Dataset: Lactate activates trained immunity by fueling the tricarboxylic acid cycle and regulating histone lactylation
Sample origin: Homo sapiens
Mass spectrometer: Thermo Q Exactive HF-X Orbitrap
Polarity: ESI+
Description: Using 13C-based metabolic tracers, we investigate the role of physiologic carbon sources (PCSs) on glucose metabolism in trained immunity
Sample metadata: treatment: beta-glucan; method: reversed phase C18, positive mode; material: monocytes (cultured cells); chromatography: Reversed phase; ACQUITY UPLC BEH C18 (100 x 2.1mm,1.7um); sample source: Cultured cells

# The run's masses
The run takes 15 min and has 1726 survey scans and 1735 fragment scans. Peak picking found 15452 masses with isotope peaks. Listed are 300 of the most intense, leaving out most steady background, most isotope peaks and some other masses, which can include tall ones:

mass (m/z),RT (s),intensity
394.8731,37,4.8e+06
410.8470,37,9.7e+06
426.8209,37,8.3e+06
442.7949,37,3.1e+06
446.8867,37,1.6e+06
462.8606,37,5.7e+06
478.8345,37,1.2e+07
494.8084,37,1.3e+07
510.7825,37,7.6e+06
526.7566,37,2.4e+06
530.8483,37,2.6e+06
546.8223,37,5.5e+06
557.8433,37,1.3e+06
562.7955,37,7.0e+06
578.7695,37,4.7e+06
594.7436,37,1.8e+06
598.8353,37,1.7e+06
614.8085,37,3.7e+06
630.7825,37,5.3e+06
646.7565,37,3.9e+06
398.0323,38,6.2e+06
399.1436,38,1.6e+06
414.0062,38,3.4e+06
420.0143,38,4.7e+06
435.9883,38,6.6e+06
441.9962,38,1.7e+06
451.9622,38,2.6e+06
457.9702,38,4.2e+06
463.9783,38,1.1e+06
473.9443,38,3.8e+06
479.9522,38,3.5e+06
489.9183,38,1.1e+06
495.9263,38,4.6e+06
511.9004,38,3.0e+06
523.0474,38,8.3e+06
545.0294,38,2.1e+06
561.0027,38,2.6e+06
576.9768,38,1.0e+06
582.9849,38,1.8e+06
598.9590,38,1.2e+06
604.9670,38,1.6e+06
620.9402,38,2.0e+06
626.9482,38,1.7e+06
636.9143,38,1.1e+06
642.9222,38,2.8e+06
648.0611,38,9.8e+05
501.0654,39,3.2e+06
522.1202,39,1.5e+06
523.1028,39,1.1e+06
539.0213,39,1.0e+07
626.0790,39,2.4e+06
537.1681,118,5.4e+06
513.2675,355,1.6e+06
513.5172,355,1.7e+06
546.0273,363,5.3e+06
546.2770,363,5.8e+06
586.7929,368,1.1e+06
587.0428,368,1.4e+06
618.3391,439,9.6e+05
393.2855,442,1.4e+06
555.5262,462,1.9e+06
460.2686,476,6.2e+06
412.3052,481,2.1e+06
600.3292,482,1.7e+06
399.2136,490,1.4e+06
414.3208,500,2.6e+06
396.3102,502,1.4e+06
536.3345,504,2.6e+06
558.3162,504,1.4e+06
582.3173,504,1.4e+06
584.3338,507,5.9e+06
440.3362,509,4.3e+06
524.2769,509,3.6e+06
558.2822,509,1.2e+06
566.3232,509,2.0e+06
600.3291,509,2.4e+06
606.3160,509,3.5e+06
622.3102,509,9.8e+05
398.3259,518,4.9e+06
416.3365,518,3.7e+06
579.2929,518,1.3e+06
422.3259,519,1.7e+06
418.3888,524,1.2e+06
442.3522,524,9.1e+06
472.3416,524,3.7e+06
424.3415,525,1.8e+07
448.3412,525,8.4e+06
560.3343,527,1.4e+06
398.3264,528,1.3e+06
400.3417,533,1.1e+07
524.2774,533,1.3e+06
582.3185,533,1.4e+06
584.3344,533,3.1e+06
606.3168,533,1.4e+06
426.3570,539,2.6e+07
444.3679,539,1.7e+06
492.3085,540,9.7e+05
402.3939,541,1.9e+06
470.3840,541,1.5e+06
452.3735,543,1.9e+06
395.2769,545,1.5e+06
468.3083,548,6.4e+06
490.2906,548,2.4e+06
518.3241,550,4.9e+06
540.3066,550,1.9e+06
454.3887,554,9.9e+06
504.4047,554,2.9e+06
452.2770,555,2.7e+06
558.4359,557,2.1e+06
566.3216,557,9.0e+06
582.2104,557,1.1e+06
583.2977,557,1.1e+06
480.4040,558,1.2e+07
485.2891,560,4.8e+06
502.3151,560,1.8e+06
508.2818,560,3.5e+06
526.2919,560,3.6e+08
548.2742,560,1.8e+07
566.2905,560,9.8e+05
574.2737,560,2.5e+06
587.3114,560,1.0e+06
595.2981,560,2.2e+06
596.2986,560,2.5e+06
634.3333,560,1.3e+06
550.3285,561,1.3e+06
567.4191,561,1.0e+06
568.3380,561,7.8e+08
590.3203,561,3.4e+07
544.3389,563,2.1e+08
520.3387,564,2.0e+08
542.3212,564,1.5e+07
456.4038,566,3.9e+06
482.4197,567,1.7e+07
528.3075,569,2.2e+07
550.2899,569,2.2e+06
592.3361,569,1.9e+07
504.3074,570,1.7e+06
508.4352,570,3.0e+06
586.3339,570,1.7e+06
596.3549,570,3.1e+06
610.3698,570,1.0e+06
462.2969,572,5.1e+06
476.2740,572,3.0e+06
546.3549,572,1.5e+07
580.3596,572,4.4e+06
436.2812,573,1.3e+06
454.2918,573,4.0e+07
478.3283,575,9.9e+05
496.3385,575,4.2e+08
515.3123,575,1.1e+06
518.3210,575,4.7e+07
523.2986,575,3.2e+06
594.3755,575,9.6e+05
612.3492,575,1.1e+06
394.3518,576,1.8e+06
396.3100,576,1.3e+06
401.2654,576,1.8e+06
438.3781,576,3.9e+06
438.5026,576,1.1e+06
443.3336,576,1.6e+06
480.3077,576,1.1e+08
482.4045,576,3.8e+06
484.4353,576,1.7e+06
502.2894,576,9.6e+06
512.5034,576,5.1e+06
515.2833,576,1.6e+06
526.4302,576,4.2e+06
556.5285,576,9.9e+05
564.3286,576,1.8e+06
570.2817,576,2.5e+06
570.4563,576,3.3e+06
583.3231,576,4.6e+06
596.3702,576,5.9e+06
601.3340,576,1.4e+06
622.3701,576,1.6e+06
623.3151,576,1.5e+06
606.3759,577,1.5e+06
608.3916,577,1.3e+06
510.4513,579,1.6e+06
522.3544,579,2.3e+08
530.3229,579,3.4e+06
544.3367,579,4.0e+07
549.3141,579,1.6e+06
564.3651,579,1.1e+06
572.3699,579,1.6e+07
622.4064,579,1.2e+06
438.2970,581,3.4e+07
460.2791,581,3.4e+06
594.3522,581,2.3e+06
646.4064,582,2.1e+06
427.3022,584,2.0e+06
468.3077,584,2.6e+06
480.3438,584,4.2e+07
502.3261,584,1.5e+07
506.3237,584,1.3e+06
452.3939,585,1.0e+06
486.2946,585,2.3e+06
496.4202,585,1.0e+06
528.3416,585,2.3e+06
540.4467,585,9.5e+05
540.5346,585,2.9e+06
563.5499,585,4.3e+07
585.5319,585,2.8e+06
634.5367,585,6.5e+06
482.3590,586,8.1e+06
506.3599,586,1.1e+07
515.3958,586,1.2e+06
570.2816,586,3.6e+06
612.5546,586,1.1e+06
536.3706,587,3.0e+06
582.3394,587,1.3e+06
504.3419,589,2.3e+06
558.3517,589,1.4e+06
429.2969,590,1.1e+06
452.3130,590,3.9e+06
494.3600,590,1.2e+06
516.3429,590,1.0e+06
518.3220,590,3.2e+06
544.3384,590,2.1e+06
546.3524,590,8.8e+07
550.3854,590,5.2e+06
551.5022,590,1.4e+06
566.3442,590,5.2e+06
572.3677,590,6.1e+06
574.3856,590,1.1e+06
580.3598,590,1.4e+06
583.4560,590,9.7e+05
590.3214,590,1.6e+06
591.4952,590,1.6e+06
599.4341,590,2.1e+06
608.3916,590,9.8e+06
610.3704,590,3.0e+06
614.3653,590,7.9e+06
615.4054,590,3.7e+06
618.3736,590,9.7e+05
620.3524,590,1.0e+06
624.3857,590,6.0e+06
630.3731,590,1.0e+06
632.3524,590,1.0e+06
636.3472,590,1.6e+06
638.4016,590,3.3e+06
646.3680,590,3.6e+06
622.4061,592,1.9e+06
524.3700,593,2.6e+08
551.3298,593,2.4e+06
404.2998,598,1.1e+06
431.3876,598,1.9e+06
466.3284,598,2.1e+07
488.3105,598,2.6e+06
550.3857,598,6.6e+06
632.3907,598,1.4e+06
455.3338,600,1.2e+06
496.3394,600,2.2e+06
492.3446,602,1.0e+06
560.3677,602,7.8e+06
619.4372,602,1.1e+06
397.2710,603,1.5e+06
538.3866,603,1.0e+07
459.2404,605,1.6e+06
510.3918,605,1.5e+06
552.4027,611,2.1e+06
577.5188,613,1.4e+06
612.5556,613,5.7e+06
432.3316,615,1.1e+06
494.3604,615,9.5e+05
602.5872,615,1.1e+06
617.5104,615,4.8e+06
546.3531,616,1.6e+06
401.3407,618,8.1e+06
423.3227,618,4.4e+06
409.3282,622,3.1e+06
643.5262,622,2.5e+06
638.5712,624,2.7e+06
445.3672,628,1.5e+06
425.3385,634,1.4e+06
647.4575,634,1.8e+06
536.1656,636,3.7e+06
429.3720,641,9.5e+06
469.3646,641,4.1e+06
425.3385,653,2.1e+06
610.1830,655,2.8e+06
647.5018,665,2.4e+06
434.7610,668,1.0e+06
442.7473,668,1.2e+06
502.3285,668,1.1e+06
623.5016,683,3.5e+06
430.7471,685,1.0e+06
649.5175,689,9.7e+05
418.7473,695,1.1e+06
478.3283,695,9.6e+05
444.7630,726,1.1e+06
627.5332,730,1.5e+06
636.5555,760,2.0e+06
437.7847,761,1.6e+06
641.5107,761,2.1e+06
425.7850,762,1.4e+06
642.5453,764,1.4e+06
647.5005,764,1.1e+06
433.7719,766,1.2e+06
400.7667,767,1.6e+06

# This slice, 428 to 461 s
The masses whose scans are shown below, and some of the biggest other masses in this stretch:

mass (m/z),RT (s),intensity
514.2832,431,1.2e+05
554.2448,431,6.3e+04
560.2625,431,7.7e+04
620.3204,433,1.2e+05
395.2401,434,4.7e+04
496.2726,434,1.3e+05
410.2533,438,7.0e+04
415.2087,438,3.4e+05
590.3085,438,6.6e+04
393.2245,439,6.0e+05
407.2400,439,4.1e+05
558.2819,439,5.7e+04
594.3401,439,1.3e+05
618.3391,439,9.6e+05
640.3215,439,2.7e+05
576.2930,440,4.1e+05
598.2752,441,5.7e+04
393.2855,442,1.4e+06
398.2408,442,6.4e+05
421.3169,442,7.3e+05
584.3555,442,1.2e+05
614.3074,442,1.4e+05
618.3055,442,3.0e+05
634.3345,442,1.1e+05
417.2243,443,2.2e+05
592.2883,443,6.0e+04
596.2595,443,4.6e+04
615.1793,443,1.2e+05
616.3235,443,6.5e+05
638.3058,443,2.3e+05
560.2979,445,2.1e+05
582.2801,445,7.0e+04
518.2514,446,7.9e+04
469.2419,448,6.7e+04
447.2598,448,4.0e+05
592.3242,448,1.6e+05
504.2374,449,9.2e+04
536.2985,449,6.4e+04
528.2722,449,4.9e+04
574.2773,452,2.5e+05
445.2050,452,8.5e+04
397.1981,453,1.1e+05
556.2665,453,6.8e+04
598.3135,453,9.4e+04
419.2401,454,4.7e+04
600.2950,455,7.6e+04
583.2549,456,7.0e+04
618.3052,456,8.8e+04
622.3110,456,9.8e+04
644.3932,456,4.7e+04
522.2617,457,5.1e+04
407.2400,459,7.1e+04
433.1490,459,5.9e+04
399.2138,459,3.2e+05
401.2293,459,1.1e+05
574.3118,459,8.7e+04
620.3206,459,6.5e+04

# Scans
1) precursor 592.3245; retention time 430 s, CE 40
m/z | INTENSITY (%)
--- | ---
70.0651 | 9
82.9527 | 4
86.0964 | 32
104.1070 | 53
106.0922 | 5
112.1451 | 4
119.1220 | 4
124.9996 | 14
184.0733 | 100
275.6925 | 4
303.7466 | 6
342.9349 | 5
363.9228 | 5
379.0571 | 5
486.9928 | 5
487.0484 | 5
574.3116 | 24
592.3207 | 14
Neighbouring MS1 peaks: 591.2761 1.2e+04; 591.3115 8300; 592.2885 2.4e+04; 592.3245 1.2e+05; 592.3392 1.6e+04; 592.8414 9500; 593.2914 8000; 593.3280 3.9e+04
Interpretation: Tentatively 2-(prostaglandin H2)-glycero-3-phosphocholine, CCCCCC(O)C=CC1C2CC(OO2)C1CC=CCCCC(=O)OC(CO)COP(=O)([O-])OCC[N+](C)(C)C or a related isomer (C28H50NO10P, [M+H]+). Estimated probability 0.51. Class: Fatty Acyls. A better scan would help confirm this.
Peaks:
70.0651 C4H8N+
86.0964 C5H12N+
104.1070 C5H14NO+
124.9996 C2H6O4P+
574.3116 C28H49NO9P+
592.3207 precursor
Chance of each structure for C28H50NO10P [M+H]+:
2-(prostaglandin H2)-glycero-3-phosphocholine, CCCCCC(O)C=CC1C2CC(OO2)C1CC=CCCCC(=O)OC(CO)COP(=O)([O-])OCC[N+](C)(C)C: 15%
2-(prostaglandin E2)-glycero-3-phosphocholine, CCCCCC(O)C=CC1C(O)CC(=O)C1CC=CCCCC(=O)OC(CO)COP(=O)([O-])OCC[N+](C)(C)C: 11%
not listed: 74%

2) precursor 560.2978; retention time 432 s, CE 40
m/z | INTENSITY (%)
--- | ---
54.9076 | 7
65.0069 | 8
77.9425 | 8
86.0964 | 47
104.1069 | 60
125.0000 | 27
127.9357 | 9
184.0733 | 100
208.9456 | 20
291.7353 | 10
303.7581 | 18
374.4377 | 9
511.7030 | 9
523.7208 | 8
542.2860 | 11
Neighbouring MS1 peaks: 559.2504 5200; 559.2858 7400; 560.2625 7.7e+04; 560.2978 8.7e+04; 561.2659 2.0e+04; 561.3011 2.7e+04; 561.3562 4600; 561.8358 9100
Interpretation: Tentative composition C27H47NO9P+. The call may need more than this one scan. Estimated probability 0.59.
Peaks:
86.0964 C5H12N+
104.1069 C5H14NO+
125.0000 C2H6O4P+
542.2860 C27H45NO8P+

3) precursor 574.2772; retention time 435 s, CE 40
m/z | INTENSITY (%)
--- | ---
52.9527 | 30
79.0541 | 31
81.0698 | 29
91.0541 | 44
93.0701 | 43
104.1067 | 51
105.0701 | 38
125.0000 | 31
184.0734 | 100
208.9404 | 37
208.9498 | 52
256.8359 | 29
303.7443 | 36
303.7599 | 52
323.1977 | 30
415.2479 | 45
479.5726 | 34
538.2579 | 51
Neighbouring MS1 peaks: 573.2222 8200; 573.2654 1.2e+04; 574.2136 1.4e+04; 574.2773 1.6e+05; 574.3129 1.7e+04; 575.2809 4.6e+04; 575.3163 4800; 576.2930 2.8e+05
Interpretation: Precursor loses 2 H2O to 538.2579. Fragments with one fitting formula: 105.0701 C8H9+, 104.1067 C5H14NO+, 93.0701 C7H9+, 91.0541 C7H7+, 81.0698 C6H9+, 79.0541 C6H7+. Possible markers: 104.1067 (choline), 91.0541 (benzyl or tropylium). No confident formula. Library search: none.

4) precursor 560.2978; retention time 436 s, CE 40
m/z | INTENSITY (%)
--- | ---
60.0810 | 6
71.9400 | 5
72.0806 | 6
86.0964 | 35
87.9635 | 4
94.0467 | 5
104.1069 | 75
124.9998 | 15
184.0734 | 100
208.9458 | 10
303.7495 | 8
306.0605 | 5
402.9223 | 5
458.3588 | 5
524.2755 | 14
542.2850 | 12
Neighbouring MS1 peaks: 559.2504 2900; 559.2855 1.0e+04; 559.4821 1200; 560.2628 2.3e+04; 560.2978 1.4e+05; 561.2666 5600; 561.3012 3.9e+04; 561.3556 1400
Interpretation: Tentative composition C27H47NO9P+. The call may need more than this one scan. Estimated probability 0.73.
Peaks:
60.0810 C3H10N+
72.0806 C4H10N+
86.0964 C5H12N+
104.1069 C5H14NO+
124.9998 C2H6O4P+
524.2755 C27H43NO7P+

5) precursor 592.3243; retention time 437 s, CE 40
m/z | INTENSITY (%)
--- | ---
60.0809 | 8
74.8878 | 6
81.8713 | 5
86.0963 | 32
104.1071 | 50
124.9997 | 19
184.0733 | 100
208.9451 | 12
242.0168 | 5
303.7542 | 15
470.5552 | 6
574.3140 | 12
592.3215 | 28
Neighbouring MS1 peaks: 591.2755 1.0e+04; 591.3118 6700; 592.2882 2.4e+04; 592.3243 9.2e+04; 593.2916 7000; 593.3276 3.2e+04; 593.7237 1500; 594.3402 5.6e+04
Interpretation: Tentatively 2-(prostaglandin H2)-glycero-3-phosphocholine, CCCCCC(O)C=CC1C2CC(OO2)C1CC=CCCCC(=O)OC(CO)COP(=O)([O-])OCC[N+](C)(C)C or a related isomer (C28H50NO10P, [M+H]+). Estimated probability 0.51. Class: Fatty Acyls.
Peaks:
60.0809 C3H10N+
86.0963 C5H12N+
104.1071 C5H14NO+
124.9997 C2H6O4P+
574.3140 C28H49NO9P+
592.3215 precursor
Chance of each structure for C28H50NO10P [M+H]+:
2-(prostaglandin H2)-glycero-3-phosphocholine, CCCCCC(O)C=CC1C2CC(OO2)C1CC=CCCCC(=O)OC(CO)COP(=O)([O-])OCC[N+](C)(C)C: 16%
2-(prostaglandin E2)-glycero-3-phosphocholine, CCCCCC(O)C=CC1C(O)CC(=O)C1CC=CCCCC(=O)OC(CO)COP(=O)([O-])OCC[N+](C)(C)C: 12%
not listed: 72%

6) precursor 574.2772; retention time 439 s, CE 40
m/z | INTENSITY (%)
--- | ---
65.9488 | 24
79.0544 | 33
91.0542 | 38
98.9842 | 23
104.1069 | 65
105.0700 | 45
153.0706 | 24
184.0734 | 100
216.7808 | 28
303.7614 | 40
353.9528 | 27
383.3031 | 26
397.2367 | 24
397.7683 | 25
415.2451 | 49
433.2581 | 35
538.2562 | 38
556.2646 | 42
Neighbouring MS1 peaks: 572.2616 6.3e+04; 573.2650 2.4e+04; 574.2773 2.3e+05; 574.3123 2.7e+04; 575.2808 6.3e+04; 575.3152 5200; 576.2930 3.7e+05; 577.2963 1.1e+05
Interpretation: Precursor loses 2 H2O to 538.2562, C2H8NO4P to 433.2581. Tentative formulas, best first: C27H45NO10P+, score 0.56. If C27H45NO10P+: peaks explained: 556.2646 C27H43NO9P+, 538.2562 C27H41NO8P+, 433.2581 C25H37O6+, 415.2451 C18H40O8P+, 397.2367 C25H33O4+, 153.0706 C12H9+, 105.0700 C8H9+, 104.1069 C5H14NO+, 98.9842 H4O4P+, 91.0542 C7H7+, 79.0544 C6H7+. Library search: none.

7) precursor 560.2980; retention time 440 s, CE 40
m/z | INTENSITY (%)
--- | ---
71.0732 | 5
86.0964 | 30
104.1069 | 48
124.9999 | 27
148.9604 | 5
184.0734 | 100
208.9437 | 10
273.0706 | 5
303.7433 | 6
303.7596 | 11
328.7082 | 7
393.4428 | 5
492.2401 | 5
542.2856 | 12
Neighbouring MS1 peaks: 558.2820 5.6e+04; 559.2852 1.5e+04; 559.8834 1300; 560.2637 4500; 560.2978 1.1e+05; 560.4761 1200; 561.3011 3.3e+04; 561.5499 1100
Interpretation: Tentative composition C27H47NO9P+. The call may need more than this one scan. Estimated probability 0.76.
Peaks:
86.0964 C5H12N+
104.1069 C5H14NO+
124.9999 C2H6O4P+
542.2856 C27H45NO8P+

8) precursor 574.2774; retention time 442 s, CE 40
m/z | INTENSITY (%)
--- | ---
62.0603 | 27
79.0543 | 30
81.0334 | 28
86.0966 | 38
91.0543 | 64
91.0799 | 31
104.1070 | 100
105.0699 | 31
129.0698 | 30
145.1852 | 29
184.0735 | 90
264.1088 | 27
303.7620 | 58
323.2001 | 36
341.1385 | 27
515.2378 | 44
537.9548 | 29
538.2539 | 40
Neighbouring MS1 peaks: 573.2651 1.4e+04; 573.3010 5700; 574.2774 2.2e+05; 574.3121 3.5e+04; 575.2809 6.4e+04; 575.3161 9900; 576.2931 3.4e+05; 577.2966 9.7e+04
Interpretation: Fragments with one fitting formula: 129.0698 C10H9+, 105.0699 C8H9+, 104.1070 C5H14NO+, 91.0543 C7H7+, 86.0966 C5H12N+, 81.0334 C5H5O+, 79.0543 C6H7+, 62.0603 C2H8NO+. Possible markers: 104.1070 (choline), 91.0543 (benzyl or tropylium). No confident formula. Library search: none.

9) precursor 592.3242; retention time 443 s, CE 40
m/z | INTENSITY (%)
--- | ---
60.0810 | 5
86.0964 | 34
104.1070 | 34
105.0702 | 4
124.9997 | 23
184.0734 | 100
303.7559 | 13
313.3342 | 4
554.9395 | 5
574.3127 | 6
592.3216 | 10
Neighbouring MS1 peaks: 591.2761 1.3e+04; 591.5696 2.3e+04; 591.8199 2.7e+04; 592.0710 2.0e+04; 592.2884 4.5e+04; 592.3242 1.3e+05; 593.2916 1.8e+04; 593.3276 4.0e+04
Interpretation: Tentatively 2-(prostaglandin H2)-glycero-3-phosphocholine, CCCCCC(O)C=CC1C2CC(OO2)C1CC=CCCCC(=O)OC(CO)COP(=O)([O-])OCC[N+](C)(C)C or a related isomer (C28H50NO10P, [M+H]+). Estimated probability 0.51. Class: Fatty Acyls.
Peaks:
60.0810 C3H10N+
86.0964 C5H12N+
104.1070 C5H14NO+
105.0702 C8H9+
124.9997 C2H6O4P+
574.3127 C28H49NO9P+
592.3216 precursor
Chance of each structure for C28H50NO10P [M+H]+:
2-(prostaglandin H2)-glycero-3-phosphocholine, CCCCCC(O)C=CC1C2CC(OO2)C1CC=CCCCC(=O)OC(CO)COP(=O)([O-])OCC[N+](C)(C)C: 16%
2-(prostaglandin E2)-glycero-3-phosphocholine, CCCCCC(O)C=CC1C(O)CC(=O)C1CC=CCCCC(=O)OC(CO)COP(=O)([O-])OCC[N+](C)(C)C: 12%
not listed: 72%

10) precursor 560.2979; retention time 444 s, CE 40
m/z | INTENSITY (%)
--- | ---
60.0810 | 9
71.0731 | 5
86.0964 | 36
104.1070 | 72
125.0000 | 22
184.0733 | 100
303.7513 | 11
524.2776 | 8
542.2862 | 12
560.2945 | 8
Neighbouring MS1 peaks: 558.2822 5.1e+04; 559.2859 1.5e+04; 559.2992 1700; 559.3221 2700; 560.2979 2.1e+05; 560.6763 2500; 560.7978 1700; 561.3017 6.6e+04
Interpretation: Tentative composition C27H47NO9P+. The call may need more than this one scan. Estimated probability 0.71.
Peaks:
60.0810 C3H10N+
86.0964 C5H12N+
104.1070 C5H14NO+
125.0000 C2H6O4P+
524.2776 C27H43NO7P+
542.2862 C27H45NO8P+
560.2945 precursor

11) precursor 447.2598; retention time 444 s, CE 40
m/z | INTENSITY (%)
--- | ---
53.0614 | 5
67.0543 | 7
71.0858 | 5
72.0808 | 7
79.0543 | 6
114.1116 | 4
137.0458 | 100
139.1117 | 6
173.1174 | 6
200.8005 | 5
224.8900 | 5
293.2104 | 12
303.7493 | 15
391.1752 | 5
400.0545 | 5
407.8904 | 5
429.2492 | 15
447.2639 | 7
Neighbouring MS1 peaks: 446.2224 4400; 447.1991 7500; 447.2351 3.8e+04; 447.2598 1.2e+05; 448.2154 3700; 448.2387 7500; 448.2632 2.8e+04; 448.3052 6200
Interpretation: Precursor loses H2O to 429.2492. Tentative formulas, best first: C23H35N4O5+, score 0.61. Top candidate: [M+H]+ of C23H34N4O5. If C23H35N4O5+: fragment formulas: 429.2492 C23H33N4O4+, 293.2104 C18H29O3+, 173.1174 C9H17O3+, 139.1117 C9H15O+, 137.0458 C5H5N4O+, 79.0543 C6H7+, 72.0808 C4H10N+, 71.0858 C5H11+, 67.0543 C5H7+. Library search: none.

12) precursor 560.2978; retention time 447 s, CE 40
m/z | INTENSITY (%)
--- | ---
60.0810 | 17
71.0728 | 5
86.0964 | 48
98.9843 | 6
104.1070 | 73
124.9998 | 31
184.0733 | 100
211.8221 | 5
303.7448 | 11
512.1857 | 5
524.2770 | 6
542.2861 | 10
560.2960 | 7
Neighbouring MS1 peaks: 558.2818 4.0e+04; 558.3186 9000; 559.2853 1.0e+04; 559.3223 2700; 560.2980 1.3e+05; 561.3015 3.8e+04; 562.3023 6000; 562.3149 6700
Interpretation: Tentative composition C27H47NO9P+. The call may need more than this one scan. Estimated probability 0.73.
Peaks:
60.0810 C3H10N+
86.0964 C5H12N+
98.9843 H4O4P+
104.1070 C5H14NO+
124.9998 C2H6O4P+
524.2770 C27H43NO7P+
542.2861 C27H45NO8P+
560.2960 precursor

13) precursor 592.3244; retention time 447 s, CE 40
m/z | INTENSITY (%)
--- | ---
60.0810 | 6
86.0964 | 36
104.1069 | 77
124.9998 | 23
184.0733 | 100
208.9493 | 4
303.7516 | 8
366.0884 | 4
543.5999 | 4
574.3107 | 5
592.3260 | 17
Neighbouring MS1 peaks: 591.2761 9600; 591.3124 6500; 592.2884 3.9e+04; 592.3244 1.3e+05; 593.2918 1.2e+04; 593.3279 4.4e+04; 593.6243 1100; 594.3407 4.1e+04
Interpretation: Tentatively 2-(prostaglandin H2)-glycero-3-phosphocholine, CCCCCC(O)C=CC1C2CC(OO2)C1CC=CCCCC(=O)OC(CO)COP(=O)([O-])OCC[N+](C)(C)C or a related isomer (C28H50NO10P, [M+H]+). Estimated probability 0.51. Class: Fatty Acyls.
Peaks:
60.0810 C3H10N+
86.0964 C5H12N+
104.1069 C5H14NO+
124.9998 C2H6O4P+
592.3260 precursor
Chance of each structure for C28H50NO10P [M+H]+:
2-(prostaglandin H2)-glycero-3-phosphocholine, CCCCCC(O)C=CC1C2CC(OO2)C1CC=CCCCC(=O)OC(CO)COP(=O)([O-])OCC[N+](C)(C)C: 16%
2-(prostaglandin E2)-glycero-3-phosphocholine, CCCCCC(O)C=CC1C(O)CC(=O)C1CC=CCCCC(=O)OC(CO)COP(=O)([O-])OCC[N+](C)(C)C: 12%
not listed: 72%

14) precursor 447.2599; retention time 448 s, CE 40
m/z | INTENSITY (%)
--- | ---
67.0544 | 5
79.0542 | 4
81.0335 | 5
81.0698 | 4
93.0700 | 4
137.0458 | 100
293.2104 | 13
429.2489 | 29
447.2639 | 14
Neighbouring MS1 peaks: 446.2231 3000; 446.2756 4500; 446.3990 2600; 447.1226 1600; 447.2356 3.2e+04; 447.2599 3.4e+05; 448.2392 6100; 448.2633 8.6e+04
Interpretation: Precursor loses H2O to 429.2489. Tentative formulas, best first: C23H35N4O5+, score 0.81. Top candidate: [M+H]+ of C23H34N4O5. If C23H35N4O5+: assigned product ions: 429.2489 C23H33N4O4+, 293.2104 C18H29O3+, 137.0458 C5H5N4O+, 93.0700 C7H9+, 81.0698 C6H9+, 81.0335 C5H5O+, 79.0542 C6H7+, 67.0544 C5H7+. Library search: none.

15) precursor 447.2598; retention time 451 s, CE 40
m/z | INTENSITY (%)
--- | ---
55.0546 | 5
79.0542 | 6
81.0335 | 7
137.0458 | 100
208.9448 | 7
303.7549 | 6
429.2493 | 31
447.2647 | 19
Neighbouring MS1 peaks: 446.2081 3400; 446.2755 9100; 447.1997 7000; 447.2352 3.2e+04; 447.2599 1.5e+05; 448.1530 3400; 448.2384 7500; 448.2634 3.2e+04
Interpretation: Precursor loses H2O to 429.2493. Tentative formulas, best first: C23H35N4O5+, score 0.75. Top candidate: [M+H]+ of C23H34N4O5. If C23H35N4O5+: assigned ions: 429.2493 C23H33N4O4+, 137.0458 C5H5N4O+, 81.0335 C5H5O+, 79.0542 C6H7+, 55.0546 C4H7+. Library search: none.

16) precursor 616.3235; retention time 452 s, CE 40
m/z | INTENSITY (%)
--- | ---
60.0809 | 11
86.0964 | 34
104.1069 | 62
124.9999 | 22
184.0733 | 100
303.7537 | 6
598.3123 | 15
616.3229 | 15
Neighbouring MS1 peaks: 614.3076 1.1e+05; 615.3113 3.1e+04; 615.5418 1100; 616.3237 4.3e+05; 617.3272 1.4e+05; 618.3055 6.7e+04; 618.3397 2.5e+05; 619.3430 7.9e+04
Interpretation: Tentatively the lipid LPC 22:6;O3 (C30H50NO10P, [M+H]+). Estimated probability 0.67.
Peaks:
60.0809 C3H10N+
86.0964 C5H12N+
104.1069 C5H14NO+
124.9999 C2H6O4P+
598.3123 C30H49NO9P+
616.3229 precursor

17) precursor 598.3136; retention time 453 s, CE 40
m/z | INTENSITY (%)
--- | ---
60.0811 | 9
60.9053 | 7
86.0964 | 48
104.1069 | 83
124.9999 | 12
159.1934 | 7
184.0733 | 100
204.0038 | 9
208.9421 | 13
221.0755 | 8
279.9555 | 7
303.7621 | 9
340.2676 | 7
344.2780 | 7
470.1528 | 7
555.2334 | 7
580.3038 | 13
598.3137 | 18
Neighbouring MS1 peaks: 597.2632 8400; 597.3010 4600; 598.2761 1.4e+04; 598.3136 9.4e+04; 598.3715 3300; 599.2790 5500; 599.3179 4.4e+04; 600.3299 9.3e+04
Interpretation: Tentative composition C30H49NO9P+. Another ion of the same compound would help confirm this. Estimated probability 0.83.
Peaks:
60.0811 C3H10N+
86.0964 C5H12N+
104.1069 C5H14NO+
124.9999 C2H6O4P+
344.2780 C19H38NO4+
580.3038 C30H47NO8P+
598.3137 precursor

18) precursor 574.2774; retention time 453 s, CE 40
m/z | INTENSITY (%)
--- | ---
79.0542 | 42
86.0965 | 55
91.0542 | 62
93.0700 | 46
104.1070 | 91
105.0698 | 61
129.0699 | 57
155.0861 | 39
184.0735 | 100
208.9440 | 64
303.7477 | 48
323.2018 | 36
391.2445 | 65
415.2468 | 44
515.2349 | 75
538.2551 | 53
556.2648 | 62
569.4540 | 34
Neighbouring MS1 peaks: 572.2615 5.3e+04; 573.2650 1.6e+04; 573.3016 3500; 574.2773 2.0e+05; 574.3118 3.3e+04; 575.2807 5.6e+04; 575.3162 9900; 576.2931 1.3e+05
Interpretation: Precursor loses 2 H2O to 538.2551. Fragments with one fitting formula: 155.0861 C12H11+, 129.0699 C10H9+, 105.0698 C8H9+, 104.1070 C5H14NO+, 93.0700 C7H9+, 91.0542 C7H7+, 86.0965 C5H12N+, 79.0542 C6H7+. Possible markers: 104.1070 (choline), 91.0542 (benzyl or tropylium). No confident formula. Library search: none.

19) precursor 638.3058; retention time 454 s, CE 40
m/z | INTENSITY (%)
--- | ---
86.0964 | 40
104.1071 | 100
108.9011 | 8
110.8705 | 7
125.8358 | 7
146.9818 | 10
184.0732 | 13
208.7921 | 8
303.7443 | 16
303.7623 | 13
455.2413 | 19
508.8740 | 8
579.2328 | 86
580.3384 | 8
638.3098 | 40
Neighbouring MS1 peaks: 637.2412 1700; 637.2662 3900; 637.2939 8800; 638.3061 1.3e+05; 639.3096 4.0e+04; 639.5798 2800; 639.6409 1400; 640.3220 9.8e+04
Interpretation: Elutes with scan 16, and the two masses fit one molecule, C30H50NO10P, as [M+H]+ there and [M+Na]+ here. Tentatively the lipid LPC 22:6;O3 (C30H50NO10P, [M+Na]+). Another ion of the same compound would help confirm this. Estimated probability 0.63.
Peaks:
86.0964 C5H12N+
104.1071 C5H14NO+
146.9818 C2H5NaO4P+
579.2328 C27H41NaO10P+
638.3098 precursor

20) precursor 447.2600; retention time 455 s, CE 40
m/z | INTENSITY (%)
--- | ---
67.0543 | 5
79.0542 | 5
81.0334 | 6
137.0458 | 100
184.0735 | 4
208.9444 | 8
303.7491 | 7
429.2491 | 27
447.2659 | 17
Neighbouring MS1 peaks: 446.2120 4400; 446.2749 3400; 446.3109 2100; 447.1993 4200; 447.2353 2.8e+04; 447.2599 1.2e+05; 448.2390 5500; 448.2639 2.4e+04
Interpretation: Precursor loses H2O to 429.2491. Tentative formulas, best first: C23H35N4O5+, score 0.61. Top candidate: [M+H]+ of C23H34N4O5. If C23H35N4O5+: fragment formulas: 429.2491 C23H33N4O4+, 137.0458 C5H5N4O+, 81.0334 C5H5O+, 79.0542 C6H7+, 67.0543 C5H7+. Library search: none.

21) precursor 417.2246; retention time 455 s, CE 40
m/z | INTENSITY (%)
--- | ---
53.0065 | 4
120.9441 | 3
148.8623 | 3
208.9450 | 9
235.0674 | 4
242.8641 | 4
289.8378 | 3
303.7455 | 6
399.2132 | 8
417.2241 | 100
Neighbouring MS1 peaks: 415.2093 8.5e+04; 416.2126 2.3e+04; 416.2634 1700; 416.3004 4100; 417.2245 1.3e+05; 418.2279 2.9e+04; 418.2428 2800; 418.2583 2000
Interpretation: Tentative composition C22H34NaO6+. Another ion of the same compound would help confirm this.

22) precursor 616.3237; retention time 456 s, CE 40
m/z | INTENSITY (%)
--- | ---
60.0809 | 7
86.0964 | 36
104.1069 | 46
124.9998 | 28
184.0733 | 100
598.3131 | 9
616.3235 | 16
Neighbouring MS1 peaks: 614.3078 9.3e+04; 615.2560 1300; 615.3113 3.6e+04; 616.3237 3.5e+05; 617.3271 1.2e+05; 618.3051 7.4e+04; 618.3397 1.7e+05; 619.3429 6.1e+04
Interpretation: Tentatively the lipid LPC 22:6;O3 (C30H50NO10P, [M+H]+). Estimated probability 0.67.
Peaks:
60.0809 C3H10N+
86.0964 C5H12N+
104.1069 C5H14NO+
124.9998 C2H6O4P+
598.3131 C30H49NO9P+
616.3235 precursor

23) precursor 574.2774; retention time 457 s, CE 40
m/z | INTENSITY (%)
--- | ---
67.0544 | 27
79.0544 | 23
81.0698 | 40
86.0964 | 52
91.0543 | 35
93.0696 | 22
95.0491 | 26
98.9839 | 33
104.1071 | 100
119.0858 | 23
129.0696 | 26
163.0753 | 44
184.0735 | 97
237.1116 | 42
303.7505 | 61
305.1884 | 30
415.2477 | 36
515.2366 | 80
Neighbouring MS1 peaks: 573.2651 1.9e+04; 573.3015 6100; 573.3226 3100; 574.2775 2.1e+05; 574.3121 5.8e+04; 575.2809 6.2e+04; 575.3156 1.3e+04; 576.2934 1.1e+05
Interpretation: Fragments with one fitting formula: 129.0696 C10H9+, 119.0858 C9H11+, 104.1071 C5H14NO+, 95.0491 C6H7O+, 93.0696 C7H9+, 91.0543 C7H7+, 86.0964 C5H12N+, 81.0698 C6H9+, 79.0544 C6H7+, 67.0544 C5H7+. Possible markers: 104.1071 (choline), 91.0543 (benzyl or tropylium). No confident formula. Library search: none.

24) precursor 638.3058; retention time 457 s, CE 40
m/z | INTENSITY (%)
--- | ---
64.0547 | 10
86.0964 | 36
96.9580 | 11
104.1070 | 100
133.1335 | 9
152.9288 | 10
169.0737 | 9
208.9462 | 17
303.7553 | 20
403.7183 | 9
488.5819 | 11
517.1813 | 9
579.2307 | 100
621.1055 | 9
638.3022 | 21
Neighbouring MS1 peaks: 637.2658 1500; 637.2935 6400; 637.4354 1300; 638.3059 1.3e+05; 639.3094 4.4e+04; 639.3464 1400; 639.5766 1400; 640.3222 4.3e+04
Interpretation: Appears at about the same time as scan 16, and the two masses fit one molecule, C30H50NO10P, as [M+H]+ there and [M+Na]+ here. Tentatively the lipid LPC 22:6;O3 (C30H50NO10P, [M+Na]+). Another ion of the same compound would help confirm this. Estimated probability 0.63.
Peaks:
86.0964 C5H12N+
104.1070 C5H14NO+
208.9462 C2H3NaO8P+
579.2307 C27H41NaO10P+
638.3022 precursor

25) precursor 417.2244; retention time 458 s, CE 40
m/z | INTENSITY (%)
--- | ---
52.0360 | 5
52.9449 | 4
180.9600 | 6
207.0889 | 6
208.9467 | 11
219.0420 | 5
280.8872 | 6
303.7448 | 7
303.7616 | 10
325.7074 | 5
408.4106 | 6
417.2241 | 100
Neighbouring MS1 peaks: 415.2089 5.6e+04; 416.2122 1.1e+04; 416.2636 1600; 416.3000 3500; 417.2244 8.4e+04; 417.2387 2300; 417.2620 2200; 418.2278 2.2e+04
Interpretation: Tentative composition C22H34NaO6+. Another ion of the same compound would help confirm this.

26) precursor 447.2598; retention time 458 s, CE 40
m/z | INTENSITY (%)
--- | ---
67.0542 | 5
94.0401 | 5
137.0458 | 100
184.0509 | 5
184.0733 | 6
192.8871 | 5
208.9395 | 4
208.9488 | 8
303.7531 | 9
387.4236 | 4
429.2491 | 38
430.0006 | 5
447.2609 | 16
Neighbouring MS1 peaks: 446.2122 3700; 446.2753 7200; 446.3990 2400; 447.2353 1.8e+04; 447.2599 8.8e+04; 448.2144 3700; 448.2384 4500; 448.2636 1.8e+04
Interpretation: Precursor loses H2O to 429.2491. Tentative formulas, best first: C23H35N4O5+, score 0.52. Top candidate: [M+H]+ of C23H34N4O5. If C23H35N4O5+: fragments: 429.2491 C23H33N4O4+, 184.0509 C10H6N3O+, 137.0458 C5H5N4O+, 94.0401 C4H4N3+, 67.0542 C5H7+. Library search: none.

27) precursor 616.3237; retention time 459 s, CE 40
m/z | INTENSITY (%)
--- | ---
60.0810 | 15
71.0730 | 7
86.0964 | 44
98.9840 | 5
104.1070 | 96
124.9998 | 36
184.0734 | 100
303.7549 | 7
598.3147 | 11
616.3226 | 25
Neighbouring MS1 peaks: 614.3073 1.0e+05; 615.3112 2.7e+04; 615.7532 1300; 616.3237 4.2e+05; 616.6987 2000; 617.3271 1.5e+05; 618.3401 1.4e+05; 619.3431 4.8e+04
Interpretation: Tentatively the lipid LPC 22:6;O3 (C30H50NO10P, [M+H]+). Estimated probability 0.67.
Peaks:
60.0810 C3H10N+
86.0964 C5H12N+
98.9840 H4O4P+
104.1070 C5H14NO+
124.9998 C2H6O4P+
598.3147 C30H49NO9P+
616.3226 precursor

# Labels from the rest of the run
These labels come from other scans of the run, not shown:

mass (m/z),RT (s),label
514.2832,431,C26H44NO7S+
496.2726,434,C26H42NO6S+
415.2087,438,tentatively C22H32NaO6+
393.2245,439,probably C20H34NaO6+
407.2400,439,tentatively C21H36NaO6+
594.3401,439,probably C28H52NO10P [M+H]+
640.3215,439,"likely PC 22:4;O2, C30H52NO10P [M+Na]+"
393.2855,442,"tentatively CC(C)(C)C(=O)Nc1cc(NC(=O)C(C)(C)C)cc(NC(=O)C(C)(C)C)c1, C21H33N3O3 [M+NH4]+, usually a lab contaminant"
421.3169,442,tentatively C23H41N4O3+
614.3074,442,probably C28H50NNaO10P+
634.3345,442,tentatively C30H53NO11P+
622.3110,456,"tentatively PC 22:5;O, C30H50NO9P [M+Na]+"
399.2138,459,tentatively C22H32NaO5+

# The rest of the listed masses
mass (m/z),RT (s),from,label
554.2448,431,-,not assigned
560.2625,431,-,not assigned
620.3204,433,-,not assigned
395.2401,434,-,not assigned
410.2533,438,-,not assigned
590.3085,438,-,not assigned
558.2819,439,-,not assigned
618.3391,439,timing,probably [M+H]+ of the molecule that gives 640.3215 (likely PC 22:4;O2)
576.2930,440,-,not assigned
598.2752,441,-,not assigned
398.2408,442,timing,"probably [M+Na]+ of the molecule that gives 393.2855 (C21H33N3O3), usually a lab contaminant"
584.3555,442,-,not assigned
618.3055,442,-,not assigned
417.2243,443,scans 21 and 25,tentatively C22H34NaO6+
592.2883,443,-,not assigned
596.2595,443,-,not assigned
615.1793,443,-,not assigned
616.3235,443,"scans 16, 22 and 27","tentatively LPC 22:6;O3, C30H50NO10P [M+H]+"
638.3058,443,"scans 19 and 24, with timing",probably [M+Na]+ of the molecule that gives 616.3235 (tentatively LPC 22:6;O3)
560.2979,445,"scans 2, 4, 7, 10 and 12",tentatively C27H47NO9P+
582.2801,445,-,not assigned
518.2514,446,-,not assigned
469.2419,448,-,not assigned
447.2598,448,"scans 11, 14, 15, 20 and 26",not assigned
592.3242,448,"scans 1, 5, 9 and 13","tentatively 2-(prostaglandin H2)-glycero-3-phosphocholine or an isomer, C28H50NO10P [M+H]+"
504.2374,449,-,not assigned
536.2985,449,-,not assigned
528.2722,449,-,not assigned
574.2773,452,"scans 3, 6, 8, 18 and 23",not assigned
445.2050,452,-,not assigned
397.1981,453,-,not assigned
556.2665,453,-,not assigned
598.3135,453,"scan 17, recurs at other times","tentatively C30H49NO9P+ (perhaps background, or a peak's tail)"
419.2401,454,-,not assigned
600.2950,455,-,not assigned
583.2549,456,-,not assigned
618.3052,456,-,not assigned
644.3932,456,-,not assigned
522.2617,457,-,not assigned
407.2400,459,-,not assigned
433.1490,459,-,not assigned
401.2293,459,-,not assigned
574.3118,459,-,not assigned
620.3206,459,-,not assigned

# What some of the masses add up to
- At 439 s, 2 masses probably come from one molecule, likely PC 22:4;O2 (C30H52NO10P): 640.3215 [M+Na]+ and 618.3391 [M+H]+.
- At 442 s, 2 masses probably come from one molecule, tentatively CC(C)(C)C(=O)Nc1cc(NC(=O)C(C)(C)C)cc(NC(=O)C(C)(C)C)c1 (C21H33N3O3), usually a lab contaminant: 393.2855 [M+NH4]+ and 398.2408 [M+Na]+.
- At 443 s, 2 masses probably come from one molecule, tentatively LPC 22:6;O3 (C30H50NO10P): 616.3235 [M+H]+ and 638.3058 [M+Na]+.